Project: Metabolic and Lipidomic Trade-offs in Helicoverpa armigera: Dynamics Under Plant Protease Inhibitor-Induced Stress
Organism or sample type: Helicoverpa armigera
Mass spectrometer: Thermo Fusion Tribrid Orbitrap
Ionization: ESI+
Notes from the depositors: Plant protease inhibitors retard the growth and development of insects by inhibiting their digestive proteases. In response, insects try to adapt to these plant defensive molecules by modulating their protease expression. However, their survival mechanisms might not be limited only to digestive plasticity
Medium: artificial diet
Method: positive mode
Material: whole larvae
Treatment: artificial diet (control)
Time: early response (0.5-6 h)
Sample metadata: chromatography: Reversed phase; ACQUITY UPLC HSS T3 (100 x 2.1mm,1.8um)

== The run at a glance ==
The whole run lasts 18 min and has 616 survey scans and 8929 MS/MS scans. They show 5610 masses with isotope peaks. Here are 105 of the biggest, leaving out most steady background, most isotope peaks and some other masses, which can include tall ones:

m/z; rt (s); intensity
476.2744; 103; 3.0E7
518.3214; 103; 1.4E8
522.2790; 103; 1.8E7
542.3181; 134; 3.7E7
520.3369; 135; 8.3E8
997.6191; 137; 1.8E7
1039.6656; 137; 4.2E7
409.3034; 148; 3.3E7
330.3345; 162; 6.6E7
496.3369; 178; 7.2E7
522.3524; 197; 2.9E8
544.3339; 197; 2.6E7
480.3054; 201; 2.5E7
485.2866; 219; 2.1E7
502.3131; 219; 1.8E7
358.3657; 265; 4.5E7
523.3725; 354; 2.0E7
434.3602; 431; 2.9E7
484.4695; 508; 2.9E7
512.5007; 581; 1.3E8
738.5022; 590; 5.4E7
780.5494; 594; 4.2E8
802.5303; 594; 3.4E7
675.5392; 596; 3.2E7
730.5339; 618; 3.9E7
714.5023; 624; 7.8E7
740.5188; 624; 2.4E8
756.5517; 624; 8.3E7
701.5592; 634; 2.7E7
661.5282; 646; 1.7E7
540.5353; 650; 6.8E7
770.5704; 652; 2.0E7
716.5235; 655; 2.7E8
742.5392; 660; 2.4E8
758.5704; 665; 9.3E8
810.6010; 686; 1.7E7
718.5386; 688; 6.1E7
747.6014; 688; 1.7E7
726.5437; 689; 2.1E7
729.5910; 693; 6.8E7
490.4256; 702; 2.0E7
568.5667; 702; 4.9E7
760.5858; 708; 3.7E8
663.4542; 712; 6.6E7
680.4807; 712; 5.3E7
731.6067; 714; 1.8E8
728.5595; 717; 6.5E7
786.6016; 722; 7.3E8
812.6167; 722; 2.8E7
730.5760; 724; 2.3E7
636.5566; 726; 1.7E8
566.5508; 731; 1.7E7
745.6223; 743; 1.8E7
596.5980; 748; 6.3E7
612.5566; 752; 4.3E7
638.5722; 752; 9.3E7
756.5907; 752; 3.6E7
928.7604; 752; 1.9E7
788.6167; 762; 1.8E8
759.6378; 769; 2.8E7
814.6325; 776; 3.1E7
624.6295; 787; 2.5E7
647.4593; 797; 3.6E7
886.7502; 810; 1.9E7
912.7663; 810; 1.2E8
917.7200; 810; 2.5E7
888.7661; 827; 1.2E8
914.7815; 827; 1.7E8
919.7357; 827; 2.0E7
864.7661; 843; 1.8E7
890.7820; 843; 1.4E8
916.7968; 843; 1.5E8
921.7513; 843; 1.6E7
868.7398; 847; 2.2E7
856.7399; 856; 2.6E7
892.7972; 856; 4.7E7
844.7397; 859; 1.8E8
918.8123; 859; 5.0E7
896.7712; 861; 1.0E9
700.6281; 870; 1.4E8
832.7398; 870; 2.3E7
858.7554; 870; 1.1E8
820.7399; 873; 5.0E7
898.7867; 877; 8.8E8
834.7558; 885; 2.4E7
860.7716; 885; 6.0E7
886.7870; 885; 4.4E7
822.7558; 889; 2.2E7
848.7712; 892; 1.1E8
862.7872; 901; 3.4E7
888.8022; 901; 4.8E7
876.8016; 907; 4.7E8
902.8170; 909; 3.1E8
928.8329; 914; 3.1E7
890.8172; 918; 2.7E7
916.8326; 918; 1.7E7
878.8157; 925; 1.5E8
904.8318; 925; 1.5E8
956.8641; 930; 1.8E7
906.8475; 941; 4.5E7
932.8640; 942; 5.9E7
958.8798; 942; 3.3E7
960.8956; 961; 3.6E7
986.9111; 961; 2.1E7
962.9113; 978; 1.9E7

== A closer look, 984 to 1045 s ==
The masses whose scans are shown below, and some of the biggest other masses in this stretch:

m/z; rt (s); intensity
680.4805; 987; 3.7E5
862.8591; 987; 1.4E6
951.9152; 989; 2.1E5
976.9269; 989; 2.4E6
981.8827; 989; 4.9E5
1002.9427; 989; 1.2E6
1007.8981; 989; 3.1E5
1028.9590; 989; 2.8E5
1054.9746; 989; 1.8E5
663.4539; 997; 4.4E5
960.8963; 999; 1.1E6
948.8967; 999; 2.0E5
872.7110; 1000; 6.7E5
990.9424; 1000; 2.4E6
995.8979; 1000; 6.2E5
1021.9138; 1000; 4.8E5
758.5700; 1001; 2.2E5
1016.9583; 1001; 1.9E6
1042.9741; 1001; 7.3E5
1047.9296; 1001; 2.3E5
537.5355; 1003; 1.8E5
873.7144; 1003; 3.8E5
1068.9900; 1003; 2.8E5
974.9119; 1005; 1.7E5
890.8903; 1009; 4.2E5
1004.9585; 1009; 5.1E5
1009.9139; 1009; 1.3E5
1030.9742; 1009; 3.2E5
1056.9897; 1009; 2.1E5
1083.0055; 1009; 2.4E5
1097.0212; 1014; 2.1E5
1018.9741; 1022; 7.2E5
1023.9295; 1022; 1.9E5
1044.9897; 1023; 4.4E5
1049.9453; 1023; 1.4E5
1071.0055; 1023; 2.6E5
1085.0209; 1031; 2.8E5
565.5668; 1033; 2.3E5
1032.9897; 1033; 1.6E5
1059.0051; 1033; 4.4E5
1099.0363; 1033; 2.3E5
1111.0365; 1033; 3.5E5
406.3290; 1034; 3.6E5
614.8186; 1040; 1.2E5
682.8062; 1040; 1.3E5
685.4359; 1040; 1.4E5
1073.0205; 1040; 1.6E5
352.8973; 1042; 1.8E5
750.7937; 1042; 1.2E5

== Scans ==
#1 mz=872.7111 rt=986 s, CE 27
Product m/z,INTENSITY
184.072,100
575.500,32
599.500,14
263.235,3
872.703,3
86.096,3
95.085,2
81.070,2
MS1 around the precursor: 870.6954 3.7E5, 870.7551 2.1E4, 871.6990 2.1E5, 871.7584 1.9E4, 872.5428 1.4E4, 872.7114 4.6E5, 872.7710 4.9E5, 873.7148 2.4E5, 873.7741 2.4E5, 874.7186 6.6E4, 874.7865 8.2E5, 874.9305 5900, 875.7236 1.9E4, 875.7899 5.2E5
C50H99NO8P+; most likely C50H98NO8P as [M+H]+. No structure assigned.
Assigned peaks:
- 184.072 C5H15NO4P+
- 575.500 C37H67O4+
- 872.703 C50H99NO8P+ precursor

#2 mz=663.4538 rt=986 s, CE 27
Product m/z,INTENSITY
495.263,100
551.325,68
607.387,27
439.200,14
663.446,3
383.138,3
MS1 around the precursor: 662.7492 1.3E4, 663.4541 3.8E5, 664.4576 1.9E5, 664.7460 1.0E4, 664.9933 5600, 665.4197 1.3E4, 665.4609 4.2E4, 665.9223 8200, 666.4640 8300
[M+H]+ of Tris(2,4-di-tert-butylphenyl)phosphate (C42H63O4P); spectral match. CC(C)(C)c1ccc(OP(=O)(Oc2ccc(C(C)(C)C)cc2C(C)(C)C)Oc2ccc(C(C)(C)C)cc2C(C)(C)C)c(C(C)(C)C)c1 Regioisomers cannot be ruled out by MS2.
Assigned peaks:
- 383.138 C22H24O4P+
- 439.200 C26H32O4P+
- 495.263 C30H40O4P+ (loss of C12H24)
- 551.325 C34H48O4P+ (loss of C8H16)
- 607.387 C38H56O4P+ (loss of C4H8)
- 663.446 C42H64O4P+ precursor

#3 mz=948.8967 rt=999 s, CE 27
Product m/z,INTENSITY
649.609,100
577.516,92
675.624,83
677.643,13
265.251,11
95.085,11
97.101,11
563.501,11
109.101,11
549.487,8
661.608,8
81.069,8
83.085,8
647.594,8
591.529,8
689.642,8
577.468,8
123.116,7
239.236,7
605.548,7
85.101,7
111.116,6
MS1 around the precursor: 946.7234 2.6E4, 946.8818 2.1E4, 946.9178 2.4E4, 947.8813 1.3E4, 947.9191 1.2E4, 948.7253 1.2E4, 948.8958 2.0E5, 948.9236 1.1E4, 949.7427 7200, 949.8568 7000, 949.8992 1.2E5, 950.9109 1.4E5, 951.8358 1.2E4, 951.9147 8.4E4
[M+NH4]+ of TG 57:1, C60H114O6 (rule-based lipid annotation).
Assigned peaks:
- 81.069 C6H9+
- 83.085 C6H11+
- 85.101 C6H13+
- 95.085 C7H11+
- 97.101 C7H13+
- 109.101 C8H13+
- 111.116 C8H15+
- 123.116 C9H15+
- 239.236 C16H31O+
- 265.251 C18H33O+
- 549.487 C35H65O4+
- 563.501 C36H67O4+
- 577.516 C37H69O4+
- 591.529 C38H71O4+
- 605.548 C39H73O4+
- 647.594 C42H79O4+
- 649.609 C42H81O4+
- 661.608 C43H81O4+
- 675.624 C44H83O4+
- 677.643 C44H85O4+
- 689.642 C45H85O4+

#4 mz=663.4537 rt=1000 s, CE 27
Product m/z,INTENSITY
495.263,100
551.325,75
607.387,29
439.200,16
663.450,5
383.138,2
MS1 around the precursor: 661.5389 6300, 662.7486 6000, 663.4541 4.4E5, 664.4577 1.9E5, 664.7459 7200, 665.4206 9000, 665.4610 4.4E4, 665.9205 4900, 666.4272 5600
C42H63O4P, seen as [M+H]+. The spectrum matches Tris(2,4-di-tert-butylphenyl)phosphate, CC(C)(C)c1ccc(OP(=O)(Oc2ccc(C(C)(C)C)cc2C(C)(C)C)Oc2ccc(C(C)(C)C)cc2C(C)(C)C)c(C(C)(C)C)c1 (MSI level 2).
Assigned peaks:
- 383.138 C22H24O4P+
- 439.200 C26H32O4P+
- 495.263 C30H40O4P+ (loss of C12H24)
- 551.325 C34H48O4P+ (loss of C8H16)
- 607.387 C38H56O4P+ (loss of C4H8)
- 663.450 C42H64O4P+ precursor

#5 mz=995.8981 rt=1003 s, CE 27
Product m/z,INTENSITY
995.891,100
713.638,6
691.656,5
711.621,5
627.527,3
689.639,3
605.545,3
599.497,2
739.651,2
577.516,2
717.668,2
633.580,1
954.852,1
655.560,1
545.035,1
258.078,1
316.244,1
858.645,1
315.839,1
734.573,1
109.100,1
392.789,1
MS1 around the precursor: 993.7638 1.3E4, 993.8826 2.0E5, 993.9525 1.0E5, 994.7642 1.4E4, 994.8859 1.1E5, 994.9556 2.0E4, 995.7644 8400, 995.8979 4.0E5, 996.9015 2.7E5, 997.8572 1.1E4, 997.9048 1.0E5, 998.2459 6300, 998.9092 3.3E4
Ion formula probably C63H120NaO6+.
Assigned peaks:
- 109.100 C8H13+
- 599.497 C37H68NaO4+
- 627.527 C39H72NaO4+
- 655.560 C41H76NaO4+
- 711.621 C45H84NaO4+
- 739.651 C47H88NaO4+
- 995.891 C63H120NaO6+ precursor

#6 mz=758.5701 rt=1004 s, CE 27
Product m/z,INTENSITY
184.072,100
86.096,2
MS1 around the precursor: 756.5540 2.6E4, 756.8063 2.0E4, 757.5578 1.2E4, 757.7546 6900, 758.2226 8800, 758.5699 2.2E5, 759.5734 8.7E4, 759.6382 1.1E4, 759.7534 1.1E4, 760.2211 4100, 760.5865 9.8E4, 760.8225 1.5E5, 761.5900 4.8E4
phosphatidylcholine; PC 34:2; C42H80NO8P; [M+H]+.
Assigned peaks:
- 184.072 C5H15NO4P+

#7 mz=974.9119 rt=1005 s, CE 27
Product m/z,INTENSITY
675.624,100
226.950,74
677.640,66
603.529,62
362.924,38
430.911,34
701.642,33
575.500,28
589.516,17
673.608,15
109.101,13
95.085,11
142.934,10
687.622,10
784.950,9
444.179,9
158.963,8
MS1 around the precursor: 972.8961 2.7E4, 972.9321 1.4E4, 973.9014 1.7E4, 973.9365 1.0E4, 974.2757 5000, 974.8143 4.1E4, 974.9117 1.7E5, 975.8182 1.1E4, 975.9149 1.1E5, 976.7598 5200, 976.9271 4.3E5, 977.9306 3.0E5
triacylglycerol; TG 59:2; C62H116O6; [M+NH4]+.
Assigned peaks:
- 95.085 C7H11+
- 109.101 C8H13+
- 575.500 C37H67O4+
- 589.516 C38H69O4+
- 603.529 C39H71O4+
- 673.608 C44H81O4+
- 675.624 C44H83O4+
- 677.640 C44H85O4+
- 687.622 C45H83O4+
- 701.642 C46H85O4+

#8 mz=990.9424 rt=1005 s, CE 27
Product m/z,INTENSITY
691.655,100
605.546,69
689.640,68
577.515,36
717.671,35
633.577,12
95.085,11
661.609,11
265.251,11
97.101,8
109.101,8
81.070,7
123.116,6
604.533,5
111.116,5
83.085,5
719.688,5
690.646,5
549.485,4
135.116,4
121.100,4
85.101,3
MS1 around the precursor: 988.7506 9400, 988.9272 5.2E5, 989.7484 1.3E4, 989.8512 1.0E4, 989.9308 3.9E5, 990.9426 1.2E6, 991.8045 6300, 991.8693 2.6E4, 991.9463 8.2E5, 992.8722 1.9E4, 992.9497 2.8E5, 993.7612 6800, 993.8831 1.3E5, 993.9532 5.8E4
triacylglycerol; TG 60:1; C63H120O6; [M+NH4]+.
Assigned peaks:
- 81.070 C6H9+
- 83.085 C6H11+
- 95.085 C7H11+
- 97.101 C7H13+
- 109.101 C8H13+
- 111.116 C8H15+
- 123.116 C9H15+
- 135.116 C10H15+
- 265.251 C18H33O+
- 549.485 C35H65O4+
- 577.515 C37H69O4+
- 605.546 C39H73O4+
- 633.577 C41H77O4+
- 661.609 C43H81O4+
- 689.640 C45H85O4+
- 691.655 C45H87O4+
- 717.671 C47H89O4+
- 719.688 C47H91O4+

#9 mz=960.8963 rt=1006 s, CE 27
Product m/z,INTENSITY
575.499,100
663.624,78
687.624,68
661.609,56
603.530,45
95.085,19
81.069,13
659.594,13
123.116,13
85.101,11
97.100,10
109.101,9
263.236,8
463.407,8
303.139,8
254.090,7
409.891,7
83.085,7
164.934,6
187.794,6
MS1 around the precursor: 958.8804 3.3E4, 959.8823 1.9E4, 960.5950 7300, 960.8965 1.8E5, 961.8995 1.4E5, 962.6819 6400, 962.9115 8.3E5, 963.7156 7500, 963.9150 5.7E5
[M+NH4]+ of TG 58:2, C61H114O6 (rule-based lipid annotation).
Assigned peaks:
- 81.069 C6H9+
- 83.085 C6H11+
- 85.101 C6H13+
- 95.085 C7H11+
- 97.100 C7H13+
- 109.101 C8H13+
- 123.116 C9H15+
- 263.236 C18H31O+
- 575.499 C37H67O4+
- 603.530 C39H71O4+
- 659.594 C43H79O4+
- 661.609 C43H81O4+
- 663.624 C43H83O4+
- 687.624 C45H83O4+

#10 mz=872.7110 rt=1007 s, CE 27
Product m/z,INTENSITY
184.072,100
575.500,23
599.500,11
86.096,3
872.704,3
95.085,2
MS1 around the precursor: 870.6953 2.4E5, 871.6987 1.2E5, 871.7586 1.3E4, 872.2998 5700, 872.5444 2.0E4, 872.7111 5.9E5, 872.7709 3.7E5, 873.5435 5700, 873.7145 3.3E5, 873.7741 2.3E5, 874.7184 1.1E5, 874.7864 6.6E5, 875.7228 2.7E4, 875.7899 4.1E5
PC 42:1, C50H98NO8P, [M+H]+; phosphatidylcholine by its class-specific fragments.
Assigned peaks:
- 184.072 C5H15NO4P+
- 575.500 C37H67O4+
- 872.704 C50H99NO8P+ precursor

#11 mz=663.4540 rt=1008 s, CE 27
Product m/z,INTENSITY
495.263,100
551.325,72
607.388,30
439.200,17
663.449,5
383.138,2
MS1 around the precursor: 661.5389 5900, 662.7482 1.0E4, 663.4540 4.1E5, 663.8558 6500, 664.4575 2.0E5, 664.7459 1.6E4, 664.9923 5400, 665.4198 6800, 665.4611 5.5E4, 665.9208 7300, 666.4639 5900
C42H63O4P, seen as [M+H]+. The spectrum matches Tris(2,4-di-tert-butylphenyl)phosphate, CC(C)(C)c1ccc(OP(=O)(Oc2ccc(C(C)(C)C)cc2C(C)(C)C)Oc2ccc(C(C)(C)C)cc2C(C)(C)C)c(C(C)(C)C)c1 (MSI level 2).
Assigned peaks:
- 383.138 C22H24O4P+
- 439.200 C26H32O4P+
- 495.263 C30H40O4P+ (loss of C12H24)
- 551.325 C34H48O4P+ (loss of C8H16)
- 607.388 C38H56O4P+ (loss of C4H8)
- 663.449 C42H64O4P+ precursor

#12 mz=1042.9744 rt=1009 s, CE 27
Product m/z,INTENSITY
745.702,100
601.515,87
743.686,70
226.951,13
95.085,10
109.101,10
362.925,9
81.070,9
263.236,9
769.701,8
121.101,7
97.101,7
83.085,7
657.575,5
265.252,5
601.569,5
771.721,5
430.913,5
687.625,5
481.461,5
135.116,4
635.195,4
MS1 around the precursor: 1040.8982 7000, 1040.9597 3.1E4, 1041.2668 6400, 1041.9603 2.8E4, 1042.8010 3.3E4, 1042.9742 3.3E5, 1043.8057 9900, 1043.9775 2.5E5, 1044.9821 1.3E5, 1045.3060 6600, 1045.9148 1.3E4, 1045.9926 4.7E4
C67H128NO6+; most likely C67H124O6 as [M+NH4]+. No structure assigned. Class: Glycerolipids.
Assigned peaks:
- 81.070 C6H9+
- 83.085 C6H11+
- 95.085 C7H11+
- 97.101 C7H13+
- 109.101 C8H13+
- 121.101 C9H13+
- 135.116 C10H15+
- 263.236 C18H31O+
- 265.252 C18H33O+
- 481.461 C31H61O3+
- 601.515 C39H69O4+
- 601.569 C37H77O5+
- 657.575 C43H77O4+
- 687.625 C45H83O4+
- 743.686 C49H91O4+
- 745.702 C49H93O4+
- 769.701 C51H93O4+
- 771.721 C51H95O4+

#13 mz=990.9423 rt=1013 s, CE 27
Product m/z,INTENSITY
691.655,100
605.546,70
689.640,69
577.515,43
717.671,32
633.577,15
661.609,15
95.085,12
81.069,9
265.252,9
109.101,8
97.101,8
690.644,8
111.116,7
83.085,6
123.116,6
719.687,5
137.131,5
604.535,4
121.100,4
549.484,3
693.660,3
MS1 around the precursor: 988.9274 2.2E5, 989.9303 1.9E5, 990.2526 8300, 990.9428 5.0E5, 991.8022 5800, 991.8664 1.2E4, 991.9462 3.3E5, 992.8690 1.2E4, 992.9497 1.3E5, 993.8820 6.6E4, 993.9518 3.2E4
Lipid: TG 60:1 (C63H120O6, [M+NH4]+).
Assigned peaks:
- 81.069 C6H9+
- 83.085 C6H11+
- 95.085 C7H11+
- 97.101 C7H13+
- 109.101 C8H13+
- 111.116 C8H15+
- 121.100 C9H13+
- 123.116 C9H15+
- 137.131 C10H17+
- 265.252 C18H33O+
- 577.515 C37H69O4+
- 605.546 C39H73O4+
- 633.577 C41H77O4+
- 661.609 C43H81O4+
- 689.640 C45H85O4+
- 691.655 C45H87O4+
- 717.671 C47H89O4+
- 719.687 C47H91O4+

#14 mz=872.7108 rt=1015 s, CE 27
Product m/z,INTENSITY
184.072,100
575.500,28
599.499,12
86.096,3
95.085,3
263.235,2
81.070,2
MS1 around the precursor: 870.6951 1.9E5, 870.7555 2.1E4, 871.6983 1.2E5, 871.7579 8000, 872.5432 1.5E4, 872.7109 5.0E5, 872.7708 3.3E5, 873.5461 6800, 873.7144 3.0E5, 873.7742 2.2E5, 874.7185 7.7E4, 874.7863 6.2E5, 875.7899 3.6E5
[M+H]+ of PC 42:1, C50H98NO8P (rule-based lipid annotation).
Assigned peaks:
- 184.072 C5H15NO4P+
- 575.500 C37H67O4+

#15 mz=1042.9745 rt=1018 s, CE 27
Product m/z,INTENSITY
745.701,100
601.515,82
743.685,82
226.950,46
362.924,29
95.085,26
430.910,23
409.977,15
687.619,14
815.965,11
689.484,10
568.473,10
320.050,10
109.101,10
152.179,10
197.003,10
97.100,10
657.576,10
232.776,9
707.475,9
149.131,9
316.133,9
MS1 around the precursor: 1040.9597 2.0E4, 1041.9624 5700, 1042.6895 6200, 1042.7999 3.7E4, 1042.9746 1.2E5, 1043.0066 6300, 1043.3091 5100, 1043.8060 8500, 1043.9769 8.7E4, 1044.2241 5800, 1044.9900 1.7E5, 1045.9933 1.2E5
C67H128NO6+; most likely C67H124O6 as [M+NH4]+. No structure assigned.
Assigned peaks:
- 95.085 C7H11+
- 97.100 C7H13+
- 109.101 C8H13+
- 149.131 C11H17+
- 601.515 C39H69O4+
- 657.576 C43H77O4+
- 687.619 C45H83O4+
- 743.685 C49H91O4+
- 745.701 C49H93O4+

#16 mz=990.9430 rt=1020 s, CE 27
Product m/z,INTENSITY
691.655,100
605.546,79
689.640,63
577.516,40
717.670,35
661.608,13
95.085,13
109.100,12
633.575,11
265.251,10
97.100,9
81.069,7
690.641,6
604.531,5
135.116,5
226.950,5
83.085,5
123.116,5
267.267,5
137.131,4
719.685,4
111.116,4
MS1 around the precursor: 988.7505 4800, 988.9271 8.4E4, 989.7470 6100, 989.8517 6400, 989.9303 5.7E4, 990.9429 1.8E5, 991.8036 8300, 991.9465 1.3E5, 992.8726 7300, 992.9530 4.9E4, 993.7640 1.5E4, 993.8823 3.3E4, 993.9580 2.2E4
Level 3: TG 60:1 | C63H120O6 | [M+NH4]+.
Assigned peaks:
- 81.069 C6H9+
- 83.085 C6H11+
- 95.085 C7H11+
- 97.100 C7H13+
- 109.100 C8H13+
- 111.116 C8H15+
- 123.116 C9H15+
- 135.116 C10H15+
- 137.131 C10H17+
- 265.251 C18H33O+
- 267.267 C18H35O+
- 577.516 C37H69O4+
- 605.546 C39H73O4+
- 633.575 C41H77O4+
- 661.608 C43H81O4+
- 689.640 C45H85O4+
- 691.655 C45H87O4+
- 717.670 C47H89O4+
- 719.685 C47H91O4+

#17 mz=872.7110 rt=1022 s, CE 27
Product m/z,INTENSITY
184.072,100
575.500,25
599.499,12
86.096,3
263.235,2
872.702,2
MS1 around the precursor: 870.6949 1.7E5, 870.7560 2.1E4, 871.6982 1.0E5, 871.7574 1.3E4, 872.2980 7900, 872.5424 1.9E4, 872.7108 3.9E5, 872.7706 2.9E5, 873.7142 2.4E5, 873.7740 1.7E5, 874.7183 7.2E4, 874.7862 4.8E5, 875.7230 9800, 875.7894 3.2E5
phosphatidylcholine; PC 42:1; C50H98NO8P; [M+H]+.
Assigned peaks:
- 184.072 C5H15NO4P+
- 575.500 C37H67O4+
- 872.702 C50H99NO8P+ precursor

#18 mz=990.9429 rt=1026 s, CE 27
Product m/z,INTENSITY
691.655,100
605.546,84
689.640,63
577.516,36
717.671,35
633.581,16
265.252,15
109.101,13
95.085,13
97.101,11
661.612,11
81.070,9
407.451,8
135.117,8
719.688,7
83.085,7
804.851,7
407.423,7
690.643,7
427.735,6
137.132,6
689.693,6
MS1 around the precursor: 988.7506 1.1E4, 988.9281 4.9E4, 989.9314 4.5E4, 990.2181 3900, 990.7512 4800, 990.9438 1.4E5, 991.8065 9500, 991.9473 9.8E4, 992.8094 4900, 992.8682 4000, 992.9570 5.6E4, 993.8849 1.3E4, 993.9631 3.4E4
triacylglycerol; TG 60:1; C63H120O6; [M+NH4]+.
Assigned peaks:
- 81.070 C6H9+
- 83.085 C6H11+
- 95.085 C7H11+
- 97.101 C7H13+
- 109.101 C8H13+
- 135.117 C10H15+
- 137.132 C10H17+
- 265.252 C18H33O+
- 407.423 C28H55O+
- 577.516 C37H69O4+
- 605.546 C39H73O4+
- 633.581 C41H77O4+
- 661.612 C43H81O4+
- 689.640 C45H85O4+
- 691.655 C45H87O4+
- 717.671 C47H89O4+
- 719.688 C47H91O4+
- 804.851 C54H110NO2+ (loss of C9H14O4)

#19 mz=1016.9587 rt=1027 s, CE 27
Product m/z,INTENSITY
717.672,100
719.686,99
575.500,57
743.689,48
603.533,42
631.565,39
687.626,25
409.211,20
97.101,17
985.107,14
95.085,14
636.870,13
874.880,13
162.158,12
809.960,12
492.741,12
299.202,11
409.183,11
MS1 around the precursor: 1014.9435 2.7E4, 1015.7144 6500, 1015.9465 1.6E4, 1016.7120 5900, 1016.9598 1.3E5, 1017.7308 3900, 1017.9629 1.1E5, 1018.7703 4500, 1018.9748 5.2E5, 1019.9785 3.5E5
Level 3: TG 62:2 | C65H122O6 | [M+NH4]+.
Assigned peaks:
- 95.085 C7H11+
- 97.101 C7H13+
- 575.500 C37H67O4+
- 603.533 C39H71O4+
- 631.565 C41H75O4+
- 687.626 C45H83O4+
- 717.672 C47H89O4+
- 719.686 C47H91O4+
- 743.689 C49H91O4+

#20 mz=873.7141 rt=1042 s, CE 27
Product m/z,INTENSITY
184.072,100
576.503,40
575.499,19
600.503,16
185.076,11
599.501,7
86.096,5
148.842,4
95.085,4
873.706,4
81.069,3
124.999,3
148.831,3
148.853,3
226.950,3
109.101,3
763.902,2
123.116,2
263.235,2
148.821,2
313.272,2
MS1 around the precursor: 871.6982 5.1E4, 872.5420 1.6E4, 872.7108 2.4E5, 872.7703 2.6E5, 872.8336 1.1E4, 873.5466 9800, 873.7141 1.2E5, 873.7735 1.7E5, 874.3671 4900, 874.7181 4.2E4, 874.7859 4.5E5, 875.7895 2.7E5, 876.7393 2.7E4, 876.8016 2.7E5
[M+H]+ of PC 42:1, C50H98NO8P. The selected precursor is its M+1 isotope peak. The spectrum may be mixed.

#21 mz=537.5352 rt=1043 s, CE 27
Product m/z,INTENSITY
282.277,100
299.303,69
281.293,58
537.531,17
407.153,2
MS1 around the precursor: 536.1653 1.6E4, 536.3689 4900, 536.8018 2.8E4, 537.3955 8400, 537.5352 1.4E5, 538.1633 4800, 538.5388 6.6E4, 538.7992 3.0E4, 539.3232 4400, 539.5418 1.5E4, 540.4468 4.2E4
Likely N-[2-(hexadecanoylamino)ethyl]hexadecanamide, CCCCCCCCCCCCCCCC(=O)NCCNC(=O)CCCCCCCCCCCCCCC or a close isomer (C34H68N2O2, [M+H]+). Class: Fatty Acyls.
Assigned peaks:
- 281.293 C18H37N2+
- 282.277 C18H36NO+
- 299.303 C18H39N2O+
- 537.531 C34H69N2O2+ precursor

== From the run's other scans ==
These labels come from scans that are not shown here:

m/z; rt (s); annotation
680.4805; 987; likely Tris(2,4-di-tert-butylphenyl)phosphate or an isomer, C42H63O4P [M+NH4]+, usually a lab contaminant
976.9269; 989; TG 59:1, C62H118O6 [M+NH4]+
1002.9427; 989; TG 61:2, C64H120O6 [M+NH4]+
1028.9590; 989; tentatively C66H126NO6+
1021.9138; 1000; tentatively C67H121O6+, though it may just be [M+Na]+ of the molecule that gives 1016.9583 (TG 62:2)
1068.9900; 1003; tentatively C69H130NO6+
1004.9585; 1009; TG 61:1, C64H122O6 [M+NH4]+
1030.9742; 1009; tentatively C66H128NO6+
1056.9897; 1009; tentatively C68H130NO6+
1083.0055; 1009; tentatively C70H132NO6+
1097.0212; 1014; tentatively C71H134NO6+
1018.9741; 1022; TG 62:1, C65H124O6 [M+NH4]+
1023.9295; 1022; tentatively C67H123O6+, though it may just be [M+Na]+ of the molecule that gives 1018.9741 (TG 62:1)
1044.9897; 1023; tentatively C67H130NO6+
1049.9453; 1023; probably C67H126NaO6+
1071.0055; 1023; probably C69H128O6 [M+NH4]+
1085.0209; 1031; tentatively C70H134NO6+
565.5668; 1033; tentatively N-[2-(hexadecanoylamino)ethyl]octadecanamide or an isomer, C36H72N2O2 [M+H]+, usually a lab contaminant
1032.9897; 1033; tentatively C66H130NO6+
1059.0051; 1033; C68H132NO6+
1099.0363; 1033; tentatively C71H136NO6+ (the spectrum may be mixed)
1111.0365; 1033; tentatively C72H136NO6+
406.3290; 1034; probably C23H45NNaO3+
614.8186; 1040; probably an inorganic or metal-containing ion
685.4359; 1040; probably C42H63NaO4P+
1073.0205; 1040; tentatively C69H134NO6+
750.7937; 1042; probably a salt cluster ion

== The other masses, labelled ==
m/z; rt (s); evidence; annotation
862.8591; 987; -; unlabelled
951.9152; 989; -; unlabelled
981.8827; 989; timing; probably [M+Na]+ of the molecule that gives 976.9269 (TG 59:1)
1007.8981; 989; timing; probably [M+Na]+ of the molecule that gives 1002.9427 (TG 61:2)
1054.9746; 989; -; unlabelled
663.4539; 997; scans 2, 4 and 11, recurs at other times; putatively Tris(2,4-di-tert-butylphenyl)phosphate, C42H63O4P [M+H]+, usually a lab contaminant (perhaps background, or a peak's tail)
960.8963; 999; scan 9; TG 58:2, C61H114O6 [M+NH4]+
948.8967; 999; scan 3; TG 57:1, C60H114O6 [M+NH4]+
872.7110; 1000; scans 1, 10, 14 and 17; PC 42:1, C50H98NO8P [M+H]+
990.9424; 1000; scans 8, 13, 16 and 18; TG 60:1, C63H120O6 [M+NH4]+
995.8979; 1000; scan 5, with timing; probably [M+Na]+ of the molecule that gives 990.9424 (TG 60:1)
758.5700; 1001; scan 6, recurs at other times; PC 34:2, C42H80NO8P [M+H]+ (perhaps background, or a peak's tail)
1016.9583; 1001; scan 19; TG 62:2, C65H122O6 [M+NH4]+
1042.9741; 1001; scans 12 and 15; probably C67H124O6 [M+NH4]+
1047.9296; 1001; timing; probably [M+Na]+ of the molecule that gives 1042.9741 (C67H124O6)
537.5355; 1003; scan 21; likely N-[2-(hexadecanoylamino)ethyl]hexadecanamide or an isomer, C34H68N2O2 [M+H]+, usually a lab contaminant
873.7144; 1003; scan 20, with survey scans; probably an isotope peak of 872.7110
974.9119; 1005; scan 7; TG 59:2, C62H116O6 [M+NH4]+
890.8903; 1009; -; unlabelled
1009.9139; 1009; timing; probably [M+Na]+ of the molecule that gives 1004.9585 (TG 61:1)
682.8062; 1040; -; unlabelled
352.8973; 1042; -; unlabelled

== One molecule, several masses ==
- At 989 s, 2 masses probably come from one molecule, TG 59:1 (C62H118O6): 976.9269 [M+NH4]+ and 981.8827 [M+Na]+.
- At 989 s, 2 masses probably come from one molecule, TG 61:2 (C64H120O6): 1002.9427 [M+NH4]+ and 1007.8981 [M+Na]+.
- At 1000 s, 2 masses probably come from one molecule, TG 60:1 (C63H120O6): 990.9424 [M+NH4]+ and 995.8979 [M+Na]+.
- At 1001 s, 2 masses probably come from one molecule, C67H124O6: 1042.9741 [M+NH4]+ and 1047.9296 [M+Na]+.
- At 1009 s, 2 masses probably come from one molecule, TG 61:1 (C64H122O6): 1004.9585 [M+NH4]+ and 1009.9139 [M+Na]+.